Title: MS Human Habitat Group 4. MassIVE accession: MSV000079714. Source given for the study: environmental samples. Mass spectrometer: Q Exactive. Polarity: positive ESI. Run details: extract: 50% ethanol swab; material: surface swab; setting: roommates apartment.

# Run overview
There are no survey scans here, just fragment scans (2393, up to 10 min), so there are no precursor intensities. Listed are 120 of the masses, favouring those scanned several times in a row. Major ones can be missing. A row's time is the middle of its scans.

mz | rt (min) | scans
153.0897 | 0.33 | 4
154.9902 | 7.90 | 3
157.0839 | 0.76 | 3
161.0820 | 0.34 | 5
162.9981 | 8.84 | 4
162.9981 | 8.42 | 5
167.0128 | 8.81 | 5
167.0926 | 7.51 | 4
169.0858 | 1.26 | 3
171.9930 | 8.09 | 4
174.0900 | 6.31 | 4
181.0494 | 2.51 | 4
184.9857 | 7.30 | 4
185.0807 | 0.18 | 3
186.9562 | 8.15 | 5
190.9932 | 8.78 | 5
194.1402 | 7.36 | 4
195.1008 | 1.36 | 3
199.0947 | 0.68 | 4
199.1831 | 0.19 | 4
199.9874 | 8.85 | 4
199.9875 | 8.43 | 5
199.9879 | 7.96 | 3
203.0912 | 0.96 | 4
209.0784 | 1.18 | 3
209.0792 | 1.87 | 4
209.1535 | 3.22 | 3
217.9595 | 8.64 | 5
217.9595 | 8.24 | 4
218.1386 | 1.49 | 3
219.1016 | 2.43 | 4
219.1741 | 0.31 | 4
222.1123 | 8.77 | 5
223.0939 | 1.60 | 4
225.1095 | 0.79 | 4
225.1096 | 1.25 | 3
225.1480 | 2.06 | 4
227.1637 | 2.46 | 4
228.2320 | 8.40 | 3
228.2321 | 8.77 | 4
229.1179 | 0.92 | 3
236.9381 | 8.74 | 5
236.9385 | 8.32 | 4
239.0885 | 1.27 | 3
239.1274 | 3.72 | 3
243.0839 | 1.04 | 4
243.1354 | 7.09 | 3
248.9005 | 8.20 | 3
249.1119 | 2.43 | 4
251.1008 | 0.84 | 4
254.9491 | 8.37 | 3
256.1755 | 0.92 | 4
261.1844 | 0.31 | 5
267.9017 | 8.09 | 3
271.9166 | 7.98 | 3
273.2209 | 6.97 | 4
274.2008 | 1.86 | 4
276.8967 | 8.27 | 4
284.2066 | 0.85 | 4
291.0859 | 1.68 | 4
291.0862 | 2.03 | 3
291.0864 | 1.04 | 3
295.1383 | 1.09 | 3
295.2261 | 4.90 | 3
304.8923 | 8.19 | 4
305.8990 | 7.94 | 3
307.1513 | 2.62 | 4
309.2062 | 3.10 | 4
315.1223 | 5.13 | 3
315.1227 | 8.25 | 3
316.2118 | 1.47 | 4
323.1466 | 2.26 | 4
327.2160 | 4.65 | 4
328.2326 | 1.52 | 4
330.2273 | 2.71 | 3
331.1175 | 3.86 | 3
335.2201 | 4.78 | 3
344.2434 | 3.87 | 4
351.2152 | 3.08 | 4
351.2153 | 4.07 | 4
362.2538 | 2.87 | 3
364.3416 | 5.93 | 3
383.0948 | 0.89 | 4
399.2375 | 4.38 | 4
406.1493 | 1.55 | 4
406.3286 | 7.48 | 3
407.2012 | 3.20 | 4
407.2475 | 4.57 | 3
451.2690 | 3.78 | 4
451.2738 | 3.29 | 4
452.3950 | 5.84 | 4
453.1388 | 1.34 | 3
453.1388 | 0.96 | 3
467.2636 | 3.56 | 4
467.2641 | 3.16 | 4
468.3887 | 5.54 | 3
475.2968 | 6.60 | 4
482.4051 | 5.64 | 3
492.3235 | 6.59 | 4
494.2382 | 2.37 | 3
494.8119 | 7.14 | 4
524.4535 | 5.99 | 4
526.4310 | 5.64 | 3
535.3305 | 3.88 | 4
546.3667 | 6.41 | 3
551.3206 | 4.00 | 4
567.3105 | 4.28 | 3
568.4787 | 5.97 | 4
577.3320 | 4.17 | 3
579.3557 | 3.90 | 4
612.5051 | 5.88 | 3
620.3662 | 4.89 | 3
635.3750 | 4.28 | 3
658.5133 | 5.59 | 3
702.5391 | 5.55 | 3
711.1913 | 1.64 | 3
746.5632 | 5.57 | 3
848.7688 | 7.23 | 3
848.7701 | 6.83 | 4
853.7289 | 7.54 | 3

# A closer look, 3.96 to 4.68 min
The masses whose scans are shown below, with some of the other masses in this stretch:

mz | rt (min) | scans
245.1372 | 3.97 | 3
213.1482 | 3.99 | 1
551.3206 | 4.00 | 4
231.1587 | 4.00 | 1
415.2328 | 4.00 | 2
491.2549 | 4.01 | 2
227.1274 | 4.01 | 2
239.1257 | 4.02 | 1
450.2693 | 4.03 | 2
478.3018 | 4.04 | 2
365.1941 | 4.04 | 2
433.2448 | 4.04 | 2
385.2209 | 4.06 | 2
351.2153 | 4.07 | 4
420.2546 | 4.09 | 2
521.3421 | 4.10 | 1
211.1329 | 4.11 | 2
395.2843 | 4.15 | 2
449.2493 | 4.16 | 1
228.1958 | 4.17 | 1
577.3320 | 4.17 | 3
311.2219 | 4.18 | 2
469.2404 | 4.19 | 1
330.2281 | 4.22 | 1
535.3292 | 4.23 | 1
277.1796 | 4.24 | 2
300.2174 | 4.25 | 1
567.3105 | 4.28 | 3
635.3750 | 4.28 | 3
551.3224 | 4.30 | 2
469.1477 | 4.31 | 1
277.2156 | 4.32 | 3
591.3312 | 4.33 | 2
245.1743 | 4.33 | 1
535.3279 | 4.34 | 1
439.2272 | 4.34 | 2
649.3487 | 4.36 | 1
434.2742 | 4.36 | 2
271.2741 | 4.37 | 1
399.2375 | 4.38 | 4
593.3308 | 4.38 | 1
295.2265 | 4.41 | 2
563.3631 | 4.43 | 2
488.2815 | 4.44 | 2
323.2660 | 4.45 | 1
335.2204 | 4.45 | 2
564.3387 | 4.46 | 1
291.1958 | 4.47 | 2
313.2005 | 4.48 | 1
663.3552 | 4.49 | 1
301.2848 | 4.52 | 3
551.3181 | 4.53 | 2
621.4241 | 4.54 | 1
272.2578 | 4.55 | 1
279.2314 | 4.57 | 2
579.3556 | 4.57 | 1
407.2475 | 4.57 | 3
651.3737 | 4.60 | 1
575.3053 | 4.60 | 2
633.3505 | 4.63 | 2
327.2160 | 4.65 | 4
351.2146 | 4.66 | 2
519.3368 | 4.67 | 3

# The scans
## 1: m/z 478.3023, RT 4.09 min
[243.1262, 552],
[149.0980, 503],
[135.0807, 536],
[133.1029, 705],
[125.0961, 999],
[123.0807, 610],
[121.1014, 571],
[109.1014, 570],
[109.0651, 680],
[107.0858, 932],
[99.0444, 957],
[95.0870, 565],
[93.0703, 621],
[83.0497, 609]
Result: Tentative composition C23H44NO9+.
Peak formulas, by exact mass:
  83.0497 C5H7O+
  93.0703 C7H9+
  99.0444 C5H7O2+
  107.0858 C8H11+
  109.0651 C7H9O+
  109.1014 C8H13+
  121.1014 C9H13+
  243.1262 C15H17NO2+•

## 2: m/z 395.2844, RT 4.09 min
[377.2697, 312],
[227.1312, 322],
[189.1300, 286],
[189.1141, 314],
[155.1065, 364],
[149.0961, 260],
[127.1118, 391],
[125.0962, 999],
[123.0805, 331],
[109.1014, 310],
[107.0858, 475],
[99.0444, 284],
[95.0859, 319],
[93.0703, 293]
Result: By mass alone: 127.1118 C8H15O+, 109.1014 C8H13+, 107.0858 C8H11+, 99.0444 C5H7O2+, 95.0859 C7H11+, 93.0703 C7H9+.

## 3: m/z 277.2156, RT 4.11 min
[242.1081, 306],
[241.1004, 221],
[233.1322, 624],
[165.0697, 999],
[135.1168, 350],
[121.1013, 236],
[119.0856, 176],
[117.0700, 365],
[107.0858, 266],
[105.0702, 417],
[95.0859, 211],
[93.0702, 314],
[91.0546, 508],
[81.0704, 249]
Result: By mass alone: 135.1168 C10H15+, 121.1013 C9H13+, 119.0856 C9H11+, 117.0700 C9H9+, 107.0858 C8H11+, 105.0702 C8H9+, 95.0859 C7H11+, 93.0702 C7H9+, 91.0546 C7H7+, 81.0704 C6H9+.

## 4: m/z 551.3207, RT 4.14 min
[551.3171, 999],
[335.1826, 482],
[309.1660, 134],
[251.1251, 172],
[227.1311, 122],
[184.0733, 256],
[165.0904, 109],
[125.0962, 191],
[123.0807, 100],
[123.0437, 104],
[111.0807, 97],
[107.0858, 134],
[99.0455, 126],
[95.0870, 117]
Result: By mass alone: 111.0807 C7H11O+, 107.0858 C8H11+.

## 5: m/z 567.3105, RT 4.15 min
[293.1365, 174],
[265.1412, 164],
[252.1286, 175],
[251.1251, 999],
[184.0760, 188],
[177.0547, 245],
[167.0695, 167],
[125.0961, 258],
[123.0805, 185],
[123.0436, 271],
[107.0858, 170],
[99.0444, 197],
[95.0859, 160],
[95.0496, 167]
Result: By mass alone: 107.0858 C8H11+, 99.0444 C5H7O2+, 95.0859 C7H11+, 95.0496 C6H7O+.

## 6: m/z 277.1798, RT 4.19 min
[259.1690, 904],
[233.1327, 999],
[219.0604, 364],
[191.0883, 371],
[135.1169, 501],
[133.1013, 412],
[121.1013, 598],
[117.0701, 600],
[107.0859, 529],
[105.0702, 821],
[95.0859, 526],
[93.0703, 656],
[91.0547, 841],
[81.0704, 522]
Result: Neutral losses: H2O to 259.1690. By mass alone: 135.1169 C10H15+, 133.1013 C10H13+, 121.1013 C9H13+, 117.0701 C9H9+, 107.0859 C8H11+, 105.0702 C8H9+, 95.0859 C7H11+, 93.0703 C7H9+, 91.0547 C7H7+, 81.0704 C6H9+.

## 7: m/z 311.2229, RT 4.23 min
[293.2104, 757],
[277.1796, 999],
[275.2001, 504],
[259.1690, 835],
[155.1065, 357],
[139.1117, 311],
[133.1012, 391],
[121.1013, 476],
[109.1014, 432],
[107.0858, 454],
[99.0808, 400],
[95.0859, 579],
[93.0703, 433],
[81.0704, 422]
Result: Tentative composition C18H31O4+.
Peak formulas, by exact mass:
  81.0704 C6H9+
  93.0703 C7H9+
  95.0859 C7H11+
  99.0808 C6H11O+
  107.0858 C8H11+
  109.1014 C8H13+
  121.1013 C9H13+ (C9H18O4 lost)
  133.1012 C10H13+ (C8H18O4 lost)
  139.1117 C9H15O+ (C9H16O3 lost)
  155.1065 C9H15O2+ (C9H16O2 lost)
  259.1690 C17H23O2+
  275.2001 C18H27O2+ (2 H2O lost)
  277.1796 C17H25O3+
  293.2104 C18H29O3+ (H2O lost)

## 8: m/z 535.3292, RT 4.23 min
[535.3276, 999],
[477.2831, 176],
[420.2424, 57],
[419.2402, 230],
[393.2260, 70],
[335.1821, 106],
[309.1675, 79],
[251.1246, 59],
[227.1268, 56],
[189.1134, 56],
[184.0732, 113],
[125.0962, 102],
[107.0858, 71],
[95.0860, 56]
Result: By mass alone: 107.0858 C8H11+, 95.0860 C7H11+.

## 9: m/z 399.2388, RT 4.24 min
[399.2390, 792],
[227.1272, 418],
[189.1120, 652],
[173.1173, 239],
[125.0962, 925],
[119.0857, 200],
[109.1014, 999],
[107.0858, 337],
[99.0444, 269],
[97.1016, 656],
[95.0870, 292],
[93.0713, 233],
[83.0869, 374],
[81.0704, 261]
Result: Likely formula C21H34O7 ([M+H]+, ion C21H35O7+).
Peak formulas, by exact mass:
  81.0704 C6H9+
  97.1016 C7H13+
  99.0444 C5H7O2+
  107.0858 C8H11+
  109.1014 C8H13+
  119.0857 C9H11+
  173.1173 C9H17O3+
  189.1120 C9H17O4+
  227.1272 C12H19O4+ (C9H16O3 lost)
  399.2390 C21H35O7+ precursor

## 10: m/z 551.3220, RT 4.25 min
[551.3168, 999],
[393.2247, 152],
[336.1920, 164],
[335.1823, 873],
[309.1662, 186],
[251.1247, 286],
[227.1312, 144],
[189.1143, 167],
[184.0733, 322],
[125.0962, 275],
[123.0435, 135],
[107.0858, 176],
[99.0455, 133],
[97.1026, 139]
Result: By mass alone: 107.0858 C8H11+.

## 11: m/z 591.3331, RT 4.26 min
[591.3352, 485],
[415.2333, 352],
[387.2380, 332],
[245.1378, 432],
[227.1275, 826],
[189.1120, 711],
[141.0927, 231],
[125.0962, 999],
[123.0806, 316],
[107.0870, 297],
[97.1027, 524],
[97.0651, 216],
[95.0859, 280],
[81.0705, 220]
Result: By mass alone: 97.0651 C6H9O+, 95.0859 C7H11+, 81.0705 C6H9+.

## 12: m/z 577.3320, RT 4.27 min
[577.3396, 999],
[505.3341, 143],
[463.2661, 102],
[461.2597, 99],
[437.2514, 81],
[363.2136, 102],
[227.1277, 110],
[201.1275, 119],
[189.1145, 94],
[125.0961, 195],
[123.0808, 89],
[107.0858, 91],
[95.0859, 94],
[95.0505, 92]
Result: By mass alone: 107.0858 C8H11+, 95.0859 C7H11+.

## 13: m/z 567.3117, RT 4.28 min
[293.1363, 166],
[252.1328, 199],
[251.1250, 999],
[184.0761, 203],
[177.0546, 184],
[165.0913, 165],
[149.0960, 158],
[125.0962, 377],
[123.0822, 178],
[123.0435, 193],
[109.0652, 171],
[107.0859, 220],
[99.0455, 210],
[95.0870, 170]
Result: Tentative composition C28H48NaO10+. The call may need more than this one scan.
Peak formulas, by exact mass:
  107.0859 C8H11+
  109.0652 C7H9O+
  123.0435 C7H7O2+
  149.0960 C10H13O+
  165.0913 C10H13O2+
  177.0546 C10H9O3+
  251.1250 C12H20NaO4+
  293.1363 C14H22NaO5+

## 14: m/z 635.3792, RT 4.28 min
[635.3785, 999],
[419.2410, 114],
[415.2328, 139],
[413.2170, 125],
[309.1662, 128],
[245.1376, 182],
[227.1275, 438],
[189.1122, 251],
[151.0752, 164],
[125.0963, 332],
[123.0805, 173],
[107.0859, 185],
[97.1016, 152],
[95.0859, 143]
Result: Candidate ion formulas, none certain: C35H55O10+, score 0.72. Assuming C35H55O10+: assigned product ions: 419.2410 C24H35O6+, 415.2328 C21H35O8+, 413.2170 C21H33O8+, 245.1376 C12H21O5+, 227.1275 C12H19O4+, 189.1122 C9H17O4+, 151.0752 C9H11O2+, 107.0859 C8H11+, 97.1016 C7H13+, 95.0859 C7H11+.

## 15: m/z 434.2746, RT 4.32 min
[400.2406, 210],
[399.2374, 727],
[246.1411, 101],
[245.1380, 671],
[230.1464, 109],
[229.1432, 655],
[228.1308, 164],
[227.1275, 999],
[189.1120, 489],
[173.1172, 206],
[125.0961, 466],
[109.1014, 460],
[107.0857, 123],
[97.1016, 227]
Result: Likely formula C21H36O8 ([M+NH4]+, ion C21H40NO8+).
Peak formulas, by exact mass:
  97.1016 C7H13+
  107.0857 C8H11+
  109.1014 C8H13+
  173.1172 C9H17O3+
  189.1120 C9H17O4+
  227.1275 C12H19O4+
  229.1432 C12H21O4+
  245.1380 C12H21O5+ (C9H19NO3 lost)
  399.2374 C21H35O7+ (H2O + NH3 lost)

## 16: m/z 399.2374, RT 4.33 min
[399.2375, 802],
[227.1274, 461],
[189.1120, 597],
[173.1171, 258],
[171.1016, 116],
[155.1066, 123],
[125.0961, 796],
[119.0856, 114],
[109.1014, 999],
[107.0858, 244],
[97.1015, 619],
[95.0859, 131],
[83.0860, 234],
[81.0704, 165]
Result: Elutes with scan 15, and the two masses fit one molecule, C21H36O8, as [M+NH4]+ there and [M+H-H2O]+ here. That would make the ion C21H35O7+.
Peak formulas, by exact mass:
  81.0704 C6H9+
  83.0860 C6H11+
  95.0859 C7H11+
  97.1015 C7H13+
  107.0858 C8H11+
  109.1014 C8H13+
  119.0856 C9H11+
  155.1066 C9H15O2+
  171.1016 C9H15O3+
  173.1171 C9H17O3+
  189.1120 C9H17O4+
  227.1274 C12H19O4+ (C9H16O3 lost)
  399.2375 C21H35O7+ precursor

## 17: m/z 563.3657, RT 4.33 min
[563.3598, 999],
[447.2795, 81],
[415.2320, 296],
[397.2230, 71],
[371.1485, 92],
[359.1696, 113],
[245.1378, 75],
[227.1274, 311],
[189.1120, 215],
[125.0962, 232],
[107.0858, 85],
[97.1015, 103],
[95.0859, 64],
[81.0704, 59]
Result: By mass alone: 107.0858 C8H11+, 97.1015 C7H13+, 95.0859 C7H11+, 81.0704 C6H9+.

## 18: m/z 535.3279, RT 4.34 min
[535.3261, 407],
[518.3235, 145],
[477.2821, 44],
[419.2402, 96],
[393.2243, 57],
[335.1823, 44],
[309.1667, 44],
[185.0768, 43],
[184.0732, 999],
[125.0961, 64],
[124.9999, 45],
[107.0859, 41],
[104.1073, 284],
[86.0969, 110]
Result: By mass alone: 104.1073 C5H14NO+, 86.0969 C5H12N+.

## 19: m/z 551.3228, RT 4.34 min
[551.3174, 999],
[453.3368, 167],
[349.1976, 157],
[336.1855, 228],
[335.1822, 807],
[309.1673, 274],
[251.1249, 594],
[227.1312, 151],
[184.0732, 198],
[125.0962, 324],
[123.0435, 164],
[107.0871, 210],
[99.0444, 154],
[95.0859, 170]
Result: By mass alone: 99.0444 C5H7O2+, 95.0859 C7H11+.

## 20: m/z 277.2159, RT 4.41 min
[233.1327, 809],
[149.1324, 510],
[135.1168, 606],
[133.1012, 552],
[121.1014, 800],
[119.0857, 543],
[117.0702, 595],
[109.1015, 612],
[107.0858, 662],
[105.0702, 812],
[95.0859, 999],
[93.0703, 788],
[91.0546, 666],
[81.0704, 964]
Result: Candidate ion formulas, none certain: C18H29O2+, score 0.90. Assuming C18H29O2+: fragment formulas: 149.1324 C11H17+, 135.1168 C10H15+, 133.1012 C10H13+, 121.1014 C9H13+, 119.0857 C9H11+, 117.0702 C9H9+, 109.1015 C8H13+, 107.0858 C8H11+, 105.0702 C8H9+, 95.0859 C7H11+, 93.0703 C7H9+, 91.0546 C7H7+, 81.0704 C6H9+.

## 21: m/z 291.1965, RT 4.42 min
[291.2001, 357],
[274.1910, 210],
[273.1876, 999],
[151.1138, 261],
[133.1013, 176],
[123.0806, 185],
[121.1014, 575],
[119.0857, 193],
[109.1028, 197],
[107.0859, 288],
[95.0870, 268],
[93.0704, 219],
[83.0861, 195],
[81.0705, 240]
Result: Tentative composition C18H27O3+. A better scan would help confirm this.
Peak formulas, by exact mass:
  81.0705 C6H9+
  83.0861 C6H11+
  93.0704 C7H9+ (C11H18O3 lost)
  107.0859 C8H11+ (C10H16O3 lost)
  119.0857 C9H11+ (C9H16O3 lost)
  121.1014 C9H13+ (C9H14O3 lost)
  133.1013 C10H13+ (C8H14O3 lost)

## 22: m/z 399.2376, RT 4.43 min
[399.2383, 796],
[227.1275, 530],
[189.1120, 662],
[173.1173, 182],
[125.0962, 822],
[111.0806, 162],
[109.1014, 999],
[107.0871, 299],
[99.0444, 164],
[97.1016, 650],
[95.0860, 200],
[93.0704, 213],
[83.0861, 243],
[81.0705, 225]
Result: Appears at about the same time as scan 15, and the two masses fit one molecule, C21H36O8, as [M+NH4]+ there and [M+H-H2O]+ here. So this ion is probably C21H35O7+.
Peak formulas, by exact mass:
  81.0705 C6H9+
  83.0861 C6H11+
  93.0704 C7H9+
  95.0860 C7H11+
  97.1016 C7H13+
  99.0444 C5H7O2+
  109.1014 C8H13+
  111.0806 C7H11O+
  173.1173 C9H17O3+
  189.1120 C9H17O4+
  227.1275 C12H19O4+ (C9H16O3 lost)
  399.2383 C21H35O7+ precursor

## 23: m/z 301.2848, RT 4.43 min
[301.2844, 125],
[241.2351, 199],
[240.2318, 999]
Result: [M+H]+ of C17H36N2O2; probably lauramidopropyl dimethylamine oxide, CCCCCCCCCCCC(=O)NCCC[N+](C)(C)[O-] or a near isomer. Class: Fatty Acyls.
Peak formulas, by exact mass:
  240.2318 C15H30NO+ (C2H7NO lost)
  301.2844 C17H37N2O2+ precursor

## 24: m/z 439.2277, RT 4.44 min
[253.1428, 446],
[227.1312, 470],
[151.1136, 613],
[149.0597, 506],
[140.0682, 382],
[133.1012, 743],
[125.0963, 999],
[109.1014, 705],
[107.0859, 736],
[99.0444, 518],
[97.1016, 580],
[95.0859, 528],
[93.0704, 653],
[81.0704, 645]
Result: Tentative composition C21H36NaO8+. A better scan would help confirm this.
Peak formulas, by exact mass:
  81.0704 C6H9+
  93.0704 C7H9+
  95.0859 C7H11+
  97.1016 C7H13+
  99.0444 C5H7O2+
  107.0859 C8H11+
  109.1014 C8H13+
  133.1012 C10H13+
  149.0597 C9H9O2+
  253.1428 C14H21O4+ (C7H15NaO4 lost)

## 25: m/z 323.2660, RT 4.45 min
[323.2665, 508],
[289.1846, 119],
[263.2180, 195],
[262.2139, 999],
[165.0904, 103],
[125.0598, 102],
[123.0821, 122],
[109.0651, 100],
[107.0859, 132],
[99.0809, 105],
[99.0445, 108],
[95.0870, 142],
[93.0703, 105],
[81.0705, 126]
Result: Elutes with scan 23, and the two masses fit one molecule, C17H36N2O2, as [M+H]+ there and [M+Na]+ here. [M+Na]+ of C17H36N2O2; probably lauramidopropyl dimethylamine oxide, CCCCCCCCCCCC(=O)NCCC[N+](C)(C)[O-] or a near isomer. Class: Fatty Acyls. Another ion of the same compound would help confirm this.
Peak formulas, by exact mass:
  81.0705 C6H9+
  93.0703 C7H9+
  99.0445 C5H7O2+
  99.0809 C6H11O+
  107.0859 C8H11+
  109.0651 C7H9O+
  125.0598 C7H9O2+
  262.2139 C15H29NNaO+ (C2H7NO lost)
  323.2665 C17H36N2NaO2+ precursor

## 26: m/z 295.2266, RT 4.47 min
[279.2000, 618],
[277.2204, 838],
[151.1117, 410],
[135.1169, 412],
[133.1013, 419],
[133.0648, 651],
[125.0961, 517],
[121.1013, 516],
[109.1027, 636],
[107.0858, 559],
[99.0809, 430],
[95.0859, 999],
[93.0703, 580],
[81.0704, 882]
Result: By mass alone: 135.1169 C10H15+, 133.1013 C10H13+, 121.1013 C9H13+, 107.0858 C8H11+, 99.0809 C6H11O+, 95.0859 C7H11+, 93.0703 C7H9+, 81.0704 C6H9+.

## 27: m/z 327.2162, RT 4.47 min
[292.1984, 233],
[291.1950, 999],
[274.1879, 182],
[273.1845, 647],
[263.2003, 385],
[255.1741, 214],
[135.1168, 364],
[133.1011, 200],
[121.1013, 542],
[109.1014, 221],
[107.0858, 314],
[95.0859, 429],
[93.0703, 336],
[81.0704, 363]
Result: Likely formula C18H30O5 ([M+H]+, ion C18H31O5+).
Peak formulas, by exact mass:
  81.0704 C6H9+
  93.0703 C7H9+
  95.0859 C7H11+
  107.0858 C8H11+
  109.1014 C8H13+
  121.1013 C9H13+
  133.1011 C10H13+ (C8H18O5 lost)
  135.1168 C10H15+ (C8H16O5 lost)
  255.1741 C18H23O+
  263.2003 C17H27O2+ (CH2O2 + H2O lost)
  273.1845 C18H25O2+ (3 H2O lost)
  291.1950 C18H27O3+ (2 H2O lost)

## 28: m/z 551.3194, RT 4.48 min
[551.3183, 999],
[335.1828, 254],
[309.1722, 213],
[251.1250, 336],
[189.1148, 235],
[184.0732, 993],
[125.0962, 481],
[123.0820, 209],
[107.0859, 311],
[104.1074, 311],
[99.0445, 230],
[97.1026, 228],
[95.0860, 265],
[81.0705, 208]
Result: By mass alone: 107.0859 C8H11+, 104.1074 C5H14NO+, 99.0445 C5H7O2+, 95.0860 C7H11+, 81.0705 C6H9+.

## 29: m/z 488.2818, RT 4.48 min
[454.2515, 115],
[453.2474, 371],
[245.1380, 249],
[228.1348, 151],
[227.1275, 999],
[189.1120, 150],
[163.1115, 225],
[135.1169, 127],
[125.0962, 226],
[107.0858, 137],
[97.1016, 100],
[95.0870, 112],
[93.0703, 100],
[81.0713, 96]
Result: By mass alone: 135.1169 C10H15+, 107.0858 C8H11+, 97.1016 C7H13+, 93.0703 C7H9+.

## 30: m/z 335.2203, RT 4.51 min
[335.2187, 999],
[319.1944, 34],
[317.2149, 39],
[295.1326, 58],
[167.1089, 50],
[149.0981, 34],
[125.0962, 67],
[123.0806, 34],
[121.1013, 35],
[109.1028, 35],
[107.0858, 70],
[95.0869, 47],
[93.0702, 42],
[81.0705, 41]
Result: By mass alone: 121.1013 C9H13+, 107.0858 C8H11+, 93.0702 C7H9+, 81.0705 C6H9+.

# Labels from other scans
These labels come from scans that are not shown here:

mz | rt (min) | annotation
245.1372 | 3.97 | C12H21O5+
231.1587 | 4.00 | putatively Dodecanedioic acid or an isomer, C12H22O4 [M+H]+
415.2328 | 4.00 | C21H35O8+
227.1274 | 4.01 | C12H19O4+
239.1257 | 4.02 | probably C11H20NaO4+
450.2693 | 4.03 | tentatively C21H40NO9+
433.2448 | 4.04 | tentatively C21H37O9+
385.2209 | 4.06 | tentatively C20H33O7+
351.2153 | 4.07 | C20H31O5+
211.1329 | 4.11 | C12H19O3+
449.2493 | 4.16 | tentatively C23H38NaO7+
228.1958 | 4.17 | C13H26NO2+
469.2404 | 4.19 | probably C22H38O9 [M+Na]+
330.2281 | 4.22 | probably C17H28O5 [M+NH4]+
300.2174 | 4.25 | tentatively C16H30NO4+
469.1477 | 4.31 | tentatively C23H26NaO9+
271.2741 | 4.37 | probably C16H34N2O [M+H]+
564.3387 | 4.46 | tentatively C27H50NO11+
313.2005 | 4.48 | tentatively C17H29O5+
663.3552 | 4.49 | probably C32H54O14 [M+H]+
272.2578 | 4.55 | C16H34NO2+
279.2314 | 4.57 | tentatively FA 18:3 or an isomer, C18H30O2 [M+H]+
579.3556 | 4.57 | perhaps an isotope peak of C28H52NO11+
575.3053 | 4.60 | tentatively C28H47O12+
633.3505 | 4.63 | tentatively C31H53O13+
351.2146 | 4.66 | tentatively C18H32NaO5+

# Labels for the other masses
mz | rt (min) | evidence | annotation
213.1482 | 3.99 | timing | probably [M+H-H2O]+ of the molecule that gives 231.1587 (putatively Dodecanedioic acid or an isomer)
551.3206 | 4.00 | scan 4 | unlabelled
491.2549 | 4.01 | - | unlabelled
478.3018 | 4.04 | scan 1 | tentatively C23H44NO9+
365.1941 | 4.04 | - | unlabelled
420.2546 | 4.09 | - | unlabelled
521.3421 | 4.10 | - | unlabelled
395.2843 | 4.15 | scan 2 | unlabelled
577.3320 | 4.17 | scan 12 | unlabelled
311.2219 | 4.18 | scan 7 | tentatively C18H31O4+
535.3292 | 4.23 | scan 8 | unlabelled
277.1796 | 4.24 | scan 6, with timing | probably [M+H-2H2O]+ of the molecule that gives 330.2281 (C17H28O5)
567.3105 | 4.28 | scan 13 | tentatively C28H48NaO10+
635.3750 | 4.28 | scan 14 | unlabelled
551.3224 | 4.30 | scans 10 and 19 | unlabelled
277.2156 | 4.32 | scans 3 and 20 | unlabelled
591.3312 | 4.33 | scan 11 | unlabelled
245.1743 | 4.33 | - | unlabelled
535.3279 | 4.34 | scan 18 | unlabelled
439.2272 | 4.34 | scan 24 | tentatively C21H36NaO8+
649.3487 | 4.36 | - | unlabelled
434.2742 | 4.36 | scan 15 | probably C21H36O8 [M+NH4]+
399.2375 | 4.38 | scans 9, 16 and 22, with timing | probably [M+H-H2O]+ of the molecule that gives 434.2742 (C21H36O8)
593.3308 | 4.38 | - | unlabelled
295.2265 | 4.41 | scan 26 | unlabelled
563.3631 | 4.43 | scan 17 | unlabelled
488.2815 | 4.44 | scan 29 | unlabelled
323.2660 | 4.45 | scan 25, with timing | probably [M+Na]+ of the molecule that gives 301.2848 (likely lauramidopropyl dimethylamine oxide or an isomer), usually a lab contaminant
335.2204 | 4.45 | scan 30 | unlabelled
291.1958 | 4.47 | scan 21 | tentatively C18H27O3+
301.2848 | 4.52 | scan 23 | likely lauramidopropyl dimethylamine oxide or an isomer, C17H36N2O2 [M+H]+, usually a lab contaminant
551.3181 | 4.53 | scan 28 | unlabelled
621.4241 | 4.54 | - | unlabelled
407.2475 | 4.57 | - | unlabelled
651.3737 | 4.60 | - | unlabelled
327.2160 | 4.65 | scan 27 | probably C18H30O5 [M+H]+
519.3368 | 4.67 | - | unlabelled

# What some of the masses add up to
- At 4.00 min, 2 masses probably come from one molecule, putatively Dodecanedioic acid or an isomer (C12H22O4): 231.1587 [M+H]+ and 213.1482 [M+H-H2O]+.
- At 4.22 min, 2 masses probably come from one molecule, C17H28O5: 330.2281 [M+NH4]+ and 277.1796 [M+H-2H2O]+.
- At 4.36 min, 2 masses probably come from one molecule, C21H36O8: 434.2742 [M+NH4]+ and 399.2375 [M+H-H2O]+.
- At 4.52 min, 2 masses probably come from one molecule, likely lauramidopropyl dimethylamine oxide or an isomer (C17H36N2O2), usually a lab contaminant: 301.2848 [M+H]+ and 323.2660 [M+Na]+.